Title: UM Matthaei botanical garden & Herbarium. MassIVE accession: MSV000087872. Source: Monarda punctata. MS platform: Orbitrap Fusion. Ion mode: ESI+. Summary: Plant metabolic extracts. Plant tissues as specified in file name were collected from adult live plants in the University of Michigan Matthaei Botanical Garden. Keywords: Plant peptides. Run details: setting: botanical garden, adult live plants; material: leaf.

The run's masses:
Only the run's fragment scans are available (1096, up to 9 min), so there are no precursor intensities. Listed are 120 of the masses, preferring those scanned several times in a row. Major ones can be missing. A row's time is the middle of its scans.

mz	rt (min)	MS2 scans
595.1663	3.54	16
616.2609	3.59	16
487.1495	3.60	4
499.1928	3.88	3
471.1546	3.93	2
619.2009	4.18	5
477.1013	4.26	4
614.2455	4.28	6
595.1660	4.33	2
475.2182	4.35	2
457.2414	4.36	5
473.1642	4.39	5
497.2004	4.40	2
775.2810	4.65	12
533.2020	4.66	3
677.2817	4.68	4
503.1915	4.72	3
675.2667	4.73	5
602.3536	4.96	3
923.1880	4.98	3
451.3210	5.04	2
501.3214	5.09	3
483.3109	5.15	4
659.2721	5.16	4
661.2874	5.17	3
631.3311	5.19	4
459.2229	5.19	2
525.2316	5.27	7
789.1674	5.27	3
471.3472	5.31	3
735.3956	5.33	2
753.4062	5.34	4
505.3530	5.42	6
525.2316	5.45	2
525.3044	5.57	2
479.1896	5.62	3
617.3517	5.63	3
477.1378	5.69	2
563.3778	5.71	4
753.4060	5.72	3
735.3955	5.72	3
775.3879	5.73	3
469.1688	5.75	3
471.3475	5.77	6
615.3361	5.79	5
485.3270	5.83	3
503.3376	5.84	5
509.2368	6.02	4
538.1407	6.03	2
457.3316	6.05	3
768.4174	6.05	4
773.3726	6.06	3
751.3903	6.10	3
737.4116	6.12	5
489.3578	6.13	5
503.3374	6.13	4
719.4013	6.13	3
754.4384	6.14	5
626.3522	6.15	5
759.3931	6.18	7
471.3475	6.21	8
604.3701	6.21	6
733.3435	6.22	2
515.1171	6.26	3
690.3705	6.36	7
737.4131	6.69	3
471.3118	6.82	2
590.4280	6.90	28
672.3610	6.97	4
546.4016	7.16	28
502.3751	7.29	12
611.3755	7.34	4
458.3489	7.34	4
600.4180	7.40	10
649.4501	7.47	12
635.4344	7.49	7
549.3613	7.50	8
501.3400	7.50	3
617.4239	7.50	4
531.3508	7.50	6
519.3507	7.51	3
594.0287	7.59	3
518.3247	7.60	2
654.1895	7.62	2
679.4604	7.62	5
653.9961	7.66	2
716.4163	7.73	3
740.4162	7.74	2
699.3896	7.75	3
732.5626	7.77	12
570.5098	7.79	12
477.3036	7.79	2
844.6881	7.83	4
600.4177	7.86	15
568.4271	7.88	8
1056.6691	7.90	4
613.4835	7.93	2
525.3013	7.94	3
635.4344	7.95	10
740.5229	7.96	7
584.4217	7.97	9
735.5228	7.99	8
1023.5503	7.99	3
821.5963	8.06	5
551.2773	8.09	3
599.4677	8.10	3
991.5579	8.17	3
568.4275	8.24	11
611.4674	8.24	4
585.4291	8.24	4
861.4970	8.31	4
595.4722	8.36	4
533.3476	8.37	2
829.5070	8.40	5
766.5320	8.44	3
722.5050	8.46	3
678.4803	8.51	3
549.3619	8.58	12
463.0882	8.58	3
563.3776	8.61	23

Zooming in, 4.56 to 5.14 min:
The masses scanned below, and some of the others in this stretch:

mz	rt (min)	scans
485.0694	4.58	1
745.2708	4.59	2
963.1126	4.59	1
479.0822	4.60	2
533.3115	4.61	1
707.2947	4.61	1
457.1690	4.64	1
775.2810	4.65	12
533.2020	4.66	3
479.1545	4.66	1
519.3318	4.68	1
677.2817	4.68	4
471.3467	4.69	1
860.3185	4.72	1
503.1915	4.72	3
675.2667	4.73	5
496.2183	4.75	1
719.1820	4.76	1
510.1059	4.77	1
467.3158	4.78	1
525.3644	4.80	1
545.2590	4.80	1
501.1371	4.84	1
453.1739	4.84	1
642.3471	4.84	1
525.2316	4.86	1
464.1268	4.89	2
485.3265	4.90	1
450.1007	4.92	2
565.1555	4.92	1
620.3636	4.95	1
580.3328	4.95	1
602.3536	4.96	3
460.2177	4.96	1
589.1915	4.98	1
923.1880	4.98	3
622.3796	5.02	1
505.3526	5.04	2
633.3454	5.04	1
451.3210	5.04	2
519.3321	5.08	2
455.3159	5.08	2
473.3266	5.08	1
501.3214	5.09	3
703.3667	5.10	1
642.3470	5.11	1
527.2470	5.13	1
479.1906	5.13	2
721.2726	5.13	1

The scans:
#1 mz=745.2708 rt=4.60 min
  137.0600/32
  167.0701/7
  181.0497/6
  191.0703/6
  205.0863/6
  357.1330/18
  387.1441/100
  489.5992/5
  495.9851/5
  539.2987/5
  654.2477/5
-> Ion formula probably C36H42N4NaO12+. Another ion of the same compound would help confirm this.
Peak assignments:
  654.2477: C36H36N3O9+
  205.0863: C12H13O3+
  191.0703: C11H11O3+
  167.0701: C9H11O3+
  137.0600: C8H9O2+

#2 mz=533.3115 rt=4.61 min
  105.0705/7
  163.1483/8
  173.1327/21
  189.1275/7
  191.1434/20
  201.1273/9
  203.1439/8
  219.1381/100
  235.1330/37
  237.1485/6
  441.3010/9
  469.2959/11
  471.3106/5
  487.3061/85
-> The ion is C30H45O8+.
Peak assignments:
  487.3061: C29H43O6+ (loss of CH2O2)
  471.3106: C29H43O5+ (loss of CH2O3)
  469.2959: C29H41O5+ (loss of CH2O2 + H2O)
  441.3010: C28H41O4+ (loss of C2H4O4)
  237.1485: C14H21O3+
  235.1330: C14H19O3+
  219.1381: C14H19O2+
  203.1439: C14H19O+
  201.1273: C14H17O+
  191.1434: C13H19O+
  189.1275: C13H17O+
  173.1327: C13H17+
  163.1483: C12H19+
  105.0705: C8H9+

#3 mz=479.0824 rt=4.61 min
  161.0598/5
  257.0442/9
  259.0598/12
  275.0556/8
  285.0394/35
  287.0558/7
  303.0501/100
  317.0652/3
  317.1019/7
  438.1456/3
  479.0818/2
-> The ion is C21H19O13+.
Peak assignments:
  479.0818: C21H19O13+ (precursor)
  317.1019: C17H17O6+
  303.0501: C15H11O7+
  287.0558: C15H11O6+
  285.0394: C15H9O6+
  275.0556: C14H11O6+
  259.0598: C14H11O5+
  257.0442: C14H9O5+
  161.0598: C10H9O2+

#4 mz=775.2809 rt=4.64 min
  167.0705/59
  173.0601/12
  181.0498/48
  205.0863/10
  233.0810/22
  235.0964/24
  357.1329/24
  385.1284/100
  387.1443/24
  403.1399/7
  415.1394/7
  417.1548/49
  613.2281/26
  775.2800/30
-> The ion is C38H47O17+. Class: Lignan glycosides.
Peak assignments:
  775.2800: C38H47O17+ (precursor)
  613.2281: C32H37O12+
  417.1548: C22H25O8+
  415.1394: C22H23O8+
  403.1399: C21H23O8+
  387.1443: C21H23O7+
  385.1284: C21H21O7+
  357.1329: C20H21O6+
  235.0964: C13H15O4+
  233.0810: C13H13O4+
  205.0863: C12H13O3+
  181.0498: C9H9O4+
  173.0601: C11H9O2+
  167.0705: C9H11O3+

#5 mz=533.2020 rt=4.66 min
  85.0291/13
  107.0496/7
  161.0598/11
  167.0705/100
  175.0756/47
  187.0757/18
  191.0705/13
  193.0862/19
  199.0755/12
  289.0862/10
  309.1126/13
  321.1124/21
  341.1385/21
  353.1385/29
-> [M+H-H2O]+ of C27H34O12; a weak lead is COc1cc(C2Oc3c(OC)cc(C=CCO)cc3C2COC2OC(CO)C(O)C(O)C2O)cc(OC)c1O or something close to it. Class: 2-arylbenzofuran flavonoids.
Peak assignments:
  353.1385: C21H21O5+
  341.1385: C20H21O5+
  321.1124: C20H17O4+
  309.1126: C19H17O4+
  289.0862: C19H13O3+
  199.0755: C13H11O2+
  193.0862: C11H13O3+
  191.0705: C11H11O3+
  187.0757: C12H11O2+
  175.0756: C11H11O2+
  167.0705: C9H11O3+
  161.0598: C10H9O2+
  107.0496: C7H7O+
  85.0291: C4H5O2+

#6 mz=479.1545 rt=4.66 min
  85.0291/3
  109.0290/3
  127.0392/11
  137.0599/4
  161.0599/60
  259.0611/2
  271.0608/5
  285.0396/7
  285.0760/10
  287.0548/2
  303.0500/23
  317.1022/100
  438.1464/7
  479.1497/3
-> The ion is C23H27O11+.
Peak assignments:
  317.1022: C17H17O6+
  303.0500: C15H11O7+
  285.0760: C16H13O5+
  285.0396: C15H9O6+
  271.0608: C15H11O5+
  161.0599: C10H9O2+
  137.0599: C8H9O2+
  127.0392: C6H7O3+

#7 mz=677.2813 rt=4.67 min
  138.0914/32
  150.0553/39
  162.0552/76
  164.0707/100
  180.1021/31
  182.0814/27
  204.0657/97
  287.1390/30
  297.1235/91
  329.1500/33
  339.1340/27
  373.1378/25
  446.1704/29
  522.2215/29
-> Ion C35H41N4O10+, likely [M+H]+ of C35H40N4O10; structure open.
Peak assignments:
  522.2215: C25H34N2O10+•
  446.1704: C25H24N3O5+
  373.1378: C16H23NO9+•
  339.1340: C19H19N2O4+
  329.1500: C18H21N2O4+
  297.1235: C17H17N2O3+
  287.1390: C16H19N2O3+
  204.0657: C11H10NO3+
  182.0814: C9H12NO3+
  180.1021: C10H14NO2+
  164.0707: C9H10NO2+
  162.0552: C9H8NO2+
  150.0553: C8H8NO2+
  138.0914: C8H12NO+

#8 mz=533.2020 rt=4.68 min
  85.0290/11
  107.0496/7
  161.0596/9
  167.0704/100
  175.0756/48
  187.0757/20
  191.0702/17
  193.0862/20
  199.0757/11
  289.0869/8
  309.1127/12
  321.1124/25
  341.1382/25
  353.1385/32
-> [M+H-H2O]+ of C27H34O12; a weak lead is COc1cc(C2Oc3c(OC)cc(C=CCO)cc3C2COC2OC(CO)C(O)C(O)C2O)cc(OC)c1O or something close to it. Class: 2-arylbenzofuran flavonoids.
Peak assignments:
  353.1385: C21H21O5+
  341.1382: C20H21O5+
  321.1124: C20H17O4+
  309.1127: C19H17O4+
  289.0869: C19H13O3+
  199.0757: C13H11O2+
  193.0862: C11H13O3+
  191.0702: C11H11O3+
  187.0757: C12H11O2+
  175.0756: C11H11O2+
  167.0704: C9H11O3+
  161.0596: C10H9O2+
  107.0496: C7H7O+
  85.0290: C4H5O2+

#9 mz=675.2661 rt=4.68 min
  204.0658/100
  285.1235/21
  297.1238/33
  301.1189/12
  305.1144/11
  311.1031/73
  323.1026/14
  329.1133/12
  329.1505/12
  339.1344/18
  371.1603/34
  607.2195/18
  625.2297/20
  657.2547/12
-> Ion C35H39N4O10+, likely [M+H]+ of C35H38N4O10; structure open. Class: Tetrapyrroles and derivatives.
Chance of each structure for C35H38N4O10 [M+H]+:
  C=CC1=C(C(=O)O)C(Cc2[nH]c(C3c4[nH]c(Cc5[nH]c(C=O)c(C)c5CCO)c(C)c4C(=O)C3C(=O)OC)c(CCC(=O)O)c2C)NC1=O (in silico) (7%)
  CCc1c(Cc2[nH]c3c(c2C)C(=O)C(C(=O)OC)C3c2[nH]c(C=C3NC(=O)C(C(O)CO)=C3C)c(C)c2CCC(=O)O)[nH]c(C=O)c1C=O (in silico) (3%)
  none of these (90%)
Peak assignments:
  657.2547: C35H37N4O9+ (loss of H2O)
  625.2297: C34H33N4O8+
  607.2195: C34H31N4O7+
  371.1603: C20H23N2O5+
  339.1344: C19H19N2O4+
  329.1505: C18H21N2O4+
  329.1133: C17H17N2O5+
  323.1026: C18H15N2O4+
  311.1031: C17H15N2O4+
  305.1144: C15H17N2O5+
  301.1189: C16H17N2O4+
  297.1238: C17H17N2O3+
  285.1235: C16H17N2O3+
  204.0658: C11H10NO3+

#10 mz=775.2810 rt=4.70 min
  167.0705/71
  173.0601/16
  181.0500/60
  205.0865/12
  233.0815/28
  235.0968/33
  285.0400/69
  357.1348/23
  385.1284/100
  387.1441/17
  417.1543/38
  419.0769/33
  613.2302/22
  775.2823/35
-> Ion formula probably C38H47O17+.
Peak assignments:
  775.2823: C38H47O17+ (precursor)
  613.2302: C32H37O12+
  419.0769: C23H15O8+
  417.1543: C22H25O8+
  387.1441: C21H23O7+
  385.1284: C21H21O7+
  357.1348: C20H21O6+
  285.0400: C15H9O6+
  235.0968: C13H15O4+
  233.0815: C13H13O4+
  205.0865: C12H13O3+
  181.0500: C9H9O4+
  173.0601: C11H9O2+
  167.0705: C9H11O3+

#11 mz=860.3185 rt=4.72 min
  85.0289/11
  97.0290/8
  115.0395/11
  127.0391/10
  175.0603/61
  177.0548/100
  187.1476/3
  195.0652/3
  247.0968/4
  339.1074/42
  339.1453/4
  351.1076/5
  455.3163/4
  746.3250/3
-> Ion formula probably C38H54NO21+.
Peak assignments:
  351.1076: C17H19O8+
  339.1074: C16H19O8+
  247.0968: C14H15O4+
  177.0548: C10H9O3+
  175.0603: C7H11O5+
  127.0391: C6H7O3+
  115.0395: C5H7O3+
  97.0290: C5H5O2+
  85.0289: C4H5O2+

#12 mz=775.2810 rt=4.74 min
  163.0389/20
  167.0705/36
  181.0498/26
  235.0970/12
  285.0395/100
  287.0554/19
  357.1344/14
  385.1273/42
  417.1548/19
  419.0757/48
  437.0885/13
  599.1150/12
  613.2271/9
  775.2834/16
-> Ion formula probably C38H47O17+. Class: Lignan glycosides.
Peak assignments:
  775.2834: C38H47O17+ (precursor)
  613.2271: C32H37O12+
  437.0885: C23H17O9+
  419.0757: C23H15O8+
  417.1548: C22H25O8+
  357.1344: C20H21O6+
  287.0554: C15H11O6+
  285.0395: C15H9O6+
  235.0970: C13H15O4+
  181.0498: C9H9O4+
  167.0705: C9H11O3+
  163.0389: C9H7O3+

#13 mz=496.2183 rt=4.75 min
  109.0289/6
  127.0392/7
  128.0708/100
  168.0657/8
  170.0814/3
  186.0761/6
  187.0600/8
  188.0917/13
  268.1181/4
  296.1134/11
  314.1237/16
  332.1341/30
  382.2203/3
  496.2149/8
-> Ion C24H34NO10+, likely [M+H]+ of C24H33NO10; structure open.
Peak assignments:
  496.2149: C24H34NO10+ (precursor)
  332.1341: C14H22NO8+
  314.1237: C14H20NO7+
  296.1134: C14H18NO6+
  188.0917: C8H14NO4+
  187.0600: C8H11O5+
  186.0761: C8H12NO4+
  168.0657: C8H10NO3+
  128.0708: C6H10NO2+
  127.0392: C6H7O3+
  109.0289: C6H5O2+

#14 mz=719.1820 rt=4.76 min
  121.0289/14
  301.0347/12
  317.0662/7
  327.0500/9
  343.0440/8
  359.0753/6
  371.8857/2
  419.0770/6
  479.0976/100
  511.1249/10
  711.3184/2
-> Best formula C33H34O18 as [M+H]+; not identified further.
Peak assignments:
  511.1249: C26H23O11+
  479.0976: C25H19O10+
  419.0770: C23H15O8+
  359.0753: C18H15O8+
  327.0500: C17H11O7+
  317.0662: C16H13O7+
  301.0347: C15H9O7+
  121.0289: C7H5O2+

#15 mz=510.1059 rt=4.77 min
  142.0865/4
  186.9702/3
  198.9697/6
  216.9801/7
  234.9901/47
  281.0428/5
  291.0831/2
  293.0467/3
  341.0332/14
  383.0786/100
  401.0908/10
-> Unassigned.

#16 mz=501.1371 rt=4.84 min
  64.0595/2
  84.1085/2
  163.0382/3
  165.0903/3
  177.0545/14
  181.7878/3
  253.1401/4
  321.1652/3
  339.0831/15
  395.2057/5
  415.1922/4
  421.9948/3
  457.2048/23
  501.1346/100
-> Ion formula probably C23H26NaO11+.

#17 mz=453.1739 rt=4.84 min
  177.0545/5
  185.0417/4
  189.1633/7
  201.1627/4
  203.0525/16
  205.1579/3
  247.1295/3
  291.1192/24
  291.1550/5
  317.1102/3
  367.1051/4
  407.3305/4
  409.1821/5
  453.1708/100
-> Unknown.

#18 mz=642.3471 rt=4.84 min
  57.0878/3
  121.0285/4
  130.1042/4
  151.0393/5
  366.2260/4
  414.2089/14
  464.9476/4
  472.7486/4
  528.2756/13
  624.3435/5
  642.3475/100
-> Ranked ion formulas (unconfirmed): C36H52NO7S+ 0.23.

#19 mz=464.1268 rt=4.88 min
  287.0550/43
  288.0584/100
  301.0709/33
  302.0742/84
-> The ion is C22H23O11+. The selected precursor is its M+1 isotope peak.

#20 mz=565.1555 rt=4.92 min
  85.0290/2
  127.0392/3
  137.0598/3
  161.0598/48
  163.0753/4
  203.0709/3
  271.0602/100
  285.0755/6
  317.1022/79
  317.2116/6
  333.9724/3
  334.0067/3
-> Likely Apiin, O=c1cc(-c2ccc(O)cc2)oc2cc(OC3OC(CO)C(O)C(O)C3OC3OCC(O)(CO)C3O)cc(O)c12 or a close isomer (C26H28O14, [M+H]+).
Peak assignments:
  317.1022: C17H17O6+
  285.0755: C16H13O5+
  271.0602: C15H11O5+
  161.0598: C10H9O2+

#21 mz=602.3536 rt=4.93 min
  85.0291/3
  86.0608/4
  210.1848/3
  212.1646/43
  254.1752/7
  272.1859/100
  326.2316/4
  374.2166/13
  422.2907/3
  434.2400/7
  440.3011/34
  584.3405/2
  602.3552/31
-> Ion formula probably C31H48N5O7+. A better scan would help confirm this.
Peak assignments:
  602.3552: C31H48N5O7+ (precursor)
  434.2400: C21H32N5O5+
  272.1859: C14H26NO4+
  254.1752: C14H24NO3+
  212.1646: C12H22NO2+

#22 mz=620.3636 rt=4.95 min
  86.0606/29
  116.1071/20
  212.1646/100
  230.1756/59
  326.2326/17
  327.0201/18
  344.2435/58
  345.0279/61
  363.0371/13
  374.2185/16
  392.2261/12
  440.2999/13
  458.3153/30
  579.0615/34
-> Losses from the precursor: C6H12O6 to 440.2999. Fragments with one fitting formula: 116.1071 C6H14NO+, 86.0606 C4H8NO+.

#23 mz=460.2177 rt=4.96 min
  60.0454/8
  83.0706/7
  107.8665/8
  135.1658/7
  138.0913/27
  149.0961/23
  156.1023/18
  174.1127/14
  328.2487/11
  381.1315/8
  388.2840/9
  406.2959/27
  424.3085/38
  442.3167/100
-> The ion is C21H34NO10+. A better scan would help confirm this.

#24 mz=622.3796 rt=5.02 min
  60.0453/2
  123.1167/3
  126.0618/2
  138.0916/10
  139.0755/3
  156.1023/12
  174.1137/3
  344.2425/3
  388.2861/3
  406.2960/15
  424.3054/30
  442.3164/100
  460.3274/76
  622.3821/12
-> Ion C30H56NO12+, likely [M+H]+ of C30H55NO12; structure open.
Peak assignments:
  622.3821: C30H56NO12+ (precursor)
  460.3274: C24H46NO7+
  442.3164: C24H44NO6+
  424.3054: C24H42NO5+
  156.1023: C8H14NO2+
  138.0916: C8H12NO+

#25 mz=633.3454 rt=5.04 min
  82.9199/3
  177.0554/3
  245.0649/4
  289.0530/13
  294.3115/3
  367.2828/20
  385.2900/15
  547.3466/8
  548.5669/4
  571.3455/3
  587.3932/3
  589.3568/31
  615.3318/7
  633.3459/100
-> Losses from the precursor: CO2 to 589.3568, C3H2O3 to 547.3466.

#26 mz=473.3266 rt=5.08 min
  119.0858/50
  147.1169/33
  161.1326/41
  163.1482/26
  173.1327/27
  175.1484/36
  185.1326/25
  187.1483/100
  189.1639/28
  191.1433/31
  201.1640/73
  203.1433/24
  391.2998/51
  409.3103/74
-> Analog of ilexgeninA (CC1CCC2(C(=O)O)CCC3(C)C(=CCC4C5(C)CCC(O)C(C)(C(=O)O)C5CCC43C)C2C1(C)O); mass difference -30.0106, -CH2O. Ion C29H45O5+, neutral C29H44O5. The formula is firmer than the structure.
Peak assignments:
  409.3103: C28H41O2+ (loss of CH2O2 + H2O)
  391.2998: C28H39O+
  201.1640: C15H21+
  191.1433: C13H19O+
  189.1639: C14H21+
  187.1483: C14H19+
  185.1326: C14H17+
  175.1484: C13H19+
  173.1327: C13H17+
  163.1482: C12H19+
  161.1326: C12H17+
  147.1169: C11H15+
  119.0858: C9H11+

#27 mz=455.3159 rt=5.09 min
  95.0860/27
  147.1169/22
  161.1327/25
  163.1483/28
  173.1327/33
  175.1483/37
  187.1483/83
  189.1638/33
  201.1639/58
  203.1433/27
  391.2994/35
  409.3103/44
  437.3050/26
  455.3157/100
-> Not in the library, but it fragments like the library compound (C=C(C)C1CCC2(C(=O)O)CCC3(C)C(CCC4C5(C)CCC(=O)C(C)(C)C5C(O)CC43C)C12) offset by -16.0313 = -CH4. That gives C29H42O4 ([M+H]+). The scaffold is a hypothesis.
Peak assignments:
  455.3157: C29H43O4+ (precursor)
  437.3050: C29H41O3+ (loss of H2O)
  391.2994: C28H39O+ (loss of CH2O2 + H2O)
  203.1433: C14H19O+
  201.1639: C15H21+
  189.1638: C14H21+
  187.1483: C14H19+
  175.1483: C13H19+
  173.1327: C13H17+
  163.1483: C12H19+
  161.1327: C12H17+
  147.1169: C11H15+
  95.0860: C7H11+

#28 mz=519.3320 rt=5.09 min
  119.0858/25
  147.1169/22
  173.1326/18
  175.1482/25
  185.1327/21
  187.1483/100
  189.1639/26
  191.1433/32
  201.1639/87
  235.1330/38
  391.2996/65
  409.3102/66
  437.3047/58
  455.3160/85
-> Likely CC1(C)CCC2(C(=O)O)CCC3(C)C(=CCC4C5(C)CC(O)C(O)C(C)(C(=O)O)C5CCC43C)C2C1O or a close isomer (C30H46O7, [M+H]+). Class: Prenol lipids.
Peak assignments:
  455.3160: C29H43O4+ (loss of CH2O2 + H2O)
  437.3047: C29H41O3+
  409.3102: C28H41O2+
  391.2996: C28H39O+
  235.1330: C14H19O3+
  201.1639: C15H21+
  191.1433: C13H19O+
  189.1639: C14H21+
  187.1483: C14H19+
  185.1327: C14H17+
  175.1482: C13H19+
  173.1326: C13H17+
  147.1169: C11H15+
  119.0858: C9H11+

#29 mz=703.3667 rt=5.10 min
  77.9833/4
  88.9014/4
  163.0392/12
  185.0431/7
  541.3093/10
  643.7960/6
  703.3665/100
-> Ion formula probably C36H56NaO12+.

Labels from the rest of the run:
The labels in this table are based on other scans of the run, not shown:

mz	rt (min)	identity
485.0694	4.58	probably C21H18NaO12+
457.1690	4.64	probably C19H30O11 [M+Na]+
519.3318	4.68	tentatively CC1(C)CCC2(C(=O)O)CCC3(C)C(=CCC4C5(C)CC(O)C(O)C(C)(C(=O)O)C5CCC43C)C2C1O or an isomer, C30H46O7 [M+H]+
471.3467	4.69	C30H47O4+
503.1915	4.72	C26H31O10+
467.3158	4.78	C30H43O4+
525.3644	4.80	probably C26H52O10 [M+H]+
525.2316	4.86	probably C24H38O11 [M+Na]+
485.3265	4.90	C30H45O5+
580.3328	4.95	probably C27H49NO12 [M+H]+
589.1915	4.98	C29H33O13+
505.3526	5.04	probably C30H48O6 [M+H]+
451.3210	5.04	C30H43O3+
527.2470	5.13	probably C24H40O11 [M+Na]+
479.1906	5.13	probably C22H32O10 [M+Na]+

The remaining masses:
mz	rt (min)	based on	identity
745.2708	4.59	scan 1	tentatively C36H42N4NaO12+
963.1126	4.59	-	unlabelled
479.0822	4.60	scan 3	C21H19O13+
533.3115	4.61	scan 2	C30H45O8+
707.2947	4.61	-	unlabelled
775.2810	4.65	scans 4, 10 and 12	C38H47O17+
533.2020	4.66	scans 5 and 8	tentatively COc1cc(C2Oc3c(OC)cc(C=CCO)cc3C2COC2OC(CO)C(O)C(O)C2O)cc(OC)c1O or an isomer, C27H34O12 [M+H-H2O]+
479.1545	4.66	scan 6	C23H27O11+
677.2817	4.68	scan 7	probably C35H40N4O10 [M+H]+
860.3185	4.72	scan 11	tentatively C38H54NO21+
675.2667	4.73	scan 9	probably C35H38N4O10 [M+H]+
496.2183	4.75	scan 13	probably C24H33NO10 [M+H]+
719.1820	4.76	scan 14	probably C33H34O18 [M+H]+
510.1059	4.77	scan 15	unlabelled
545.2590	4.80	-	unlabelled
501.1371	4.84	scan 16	tentatively C23H26NaO11+
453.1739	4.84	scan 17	unlabelled
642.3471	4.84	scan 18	unlabelled
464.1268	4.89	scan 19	perhaps an isotope peak of C22H23O11+
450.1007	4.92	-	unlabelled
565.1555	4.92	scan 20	likely Apiin or an isomer, C26H28O14 [M+H]+
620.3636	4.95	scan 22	unlabelled
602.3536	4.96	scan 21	tentatively C31H48N5O7+
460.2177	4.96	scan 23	probably C21H34NO10+
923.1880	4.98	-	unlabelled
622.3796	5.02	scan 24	probably C30H55NO12 [M+H]+
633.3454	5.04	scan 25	unlabelled
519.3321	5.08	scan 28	likely CC1(C)CCC2(C(=O)O)CCC3(C)C(=CCC4C5(C)CC(O)C(O)C(C)(C(=O)O)C5CCC43C)C2C1O or an isomer, C30H46O7 [M+H]+
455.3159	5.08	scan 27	probably C29H42O4 [M+H]+
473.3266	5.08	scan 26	C29H45O5+
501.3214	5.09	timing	probably [M+H-H2O]+ of the molecule that gives 519.3321 (C30H46O7)
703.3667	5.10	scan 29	tentatively C36H56NaO12+
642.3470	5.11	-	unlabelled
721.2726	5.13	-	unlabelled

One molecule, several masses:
- At 5.08 min, 2 masses probably come from one molecule, likely CC1(C)CCC2(C(=O)O)CCC3(C)C(=CCC4C5(C)CC(O)C(O)C(C)(C(=O)O)C5CCC43C)C2C1O or an isomer (C30H46O7): 519.3321 [M+H]+ and 501.3214 [M+H-H2O]+.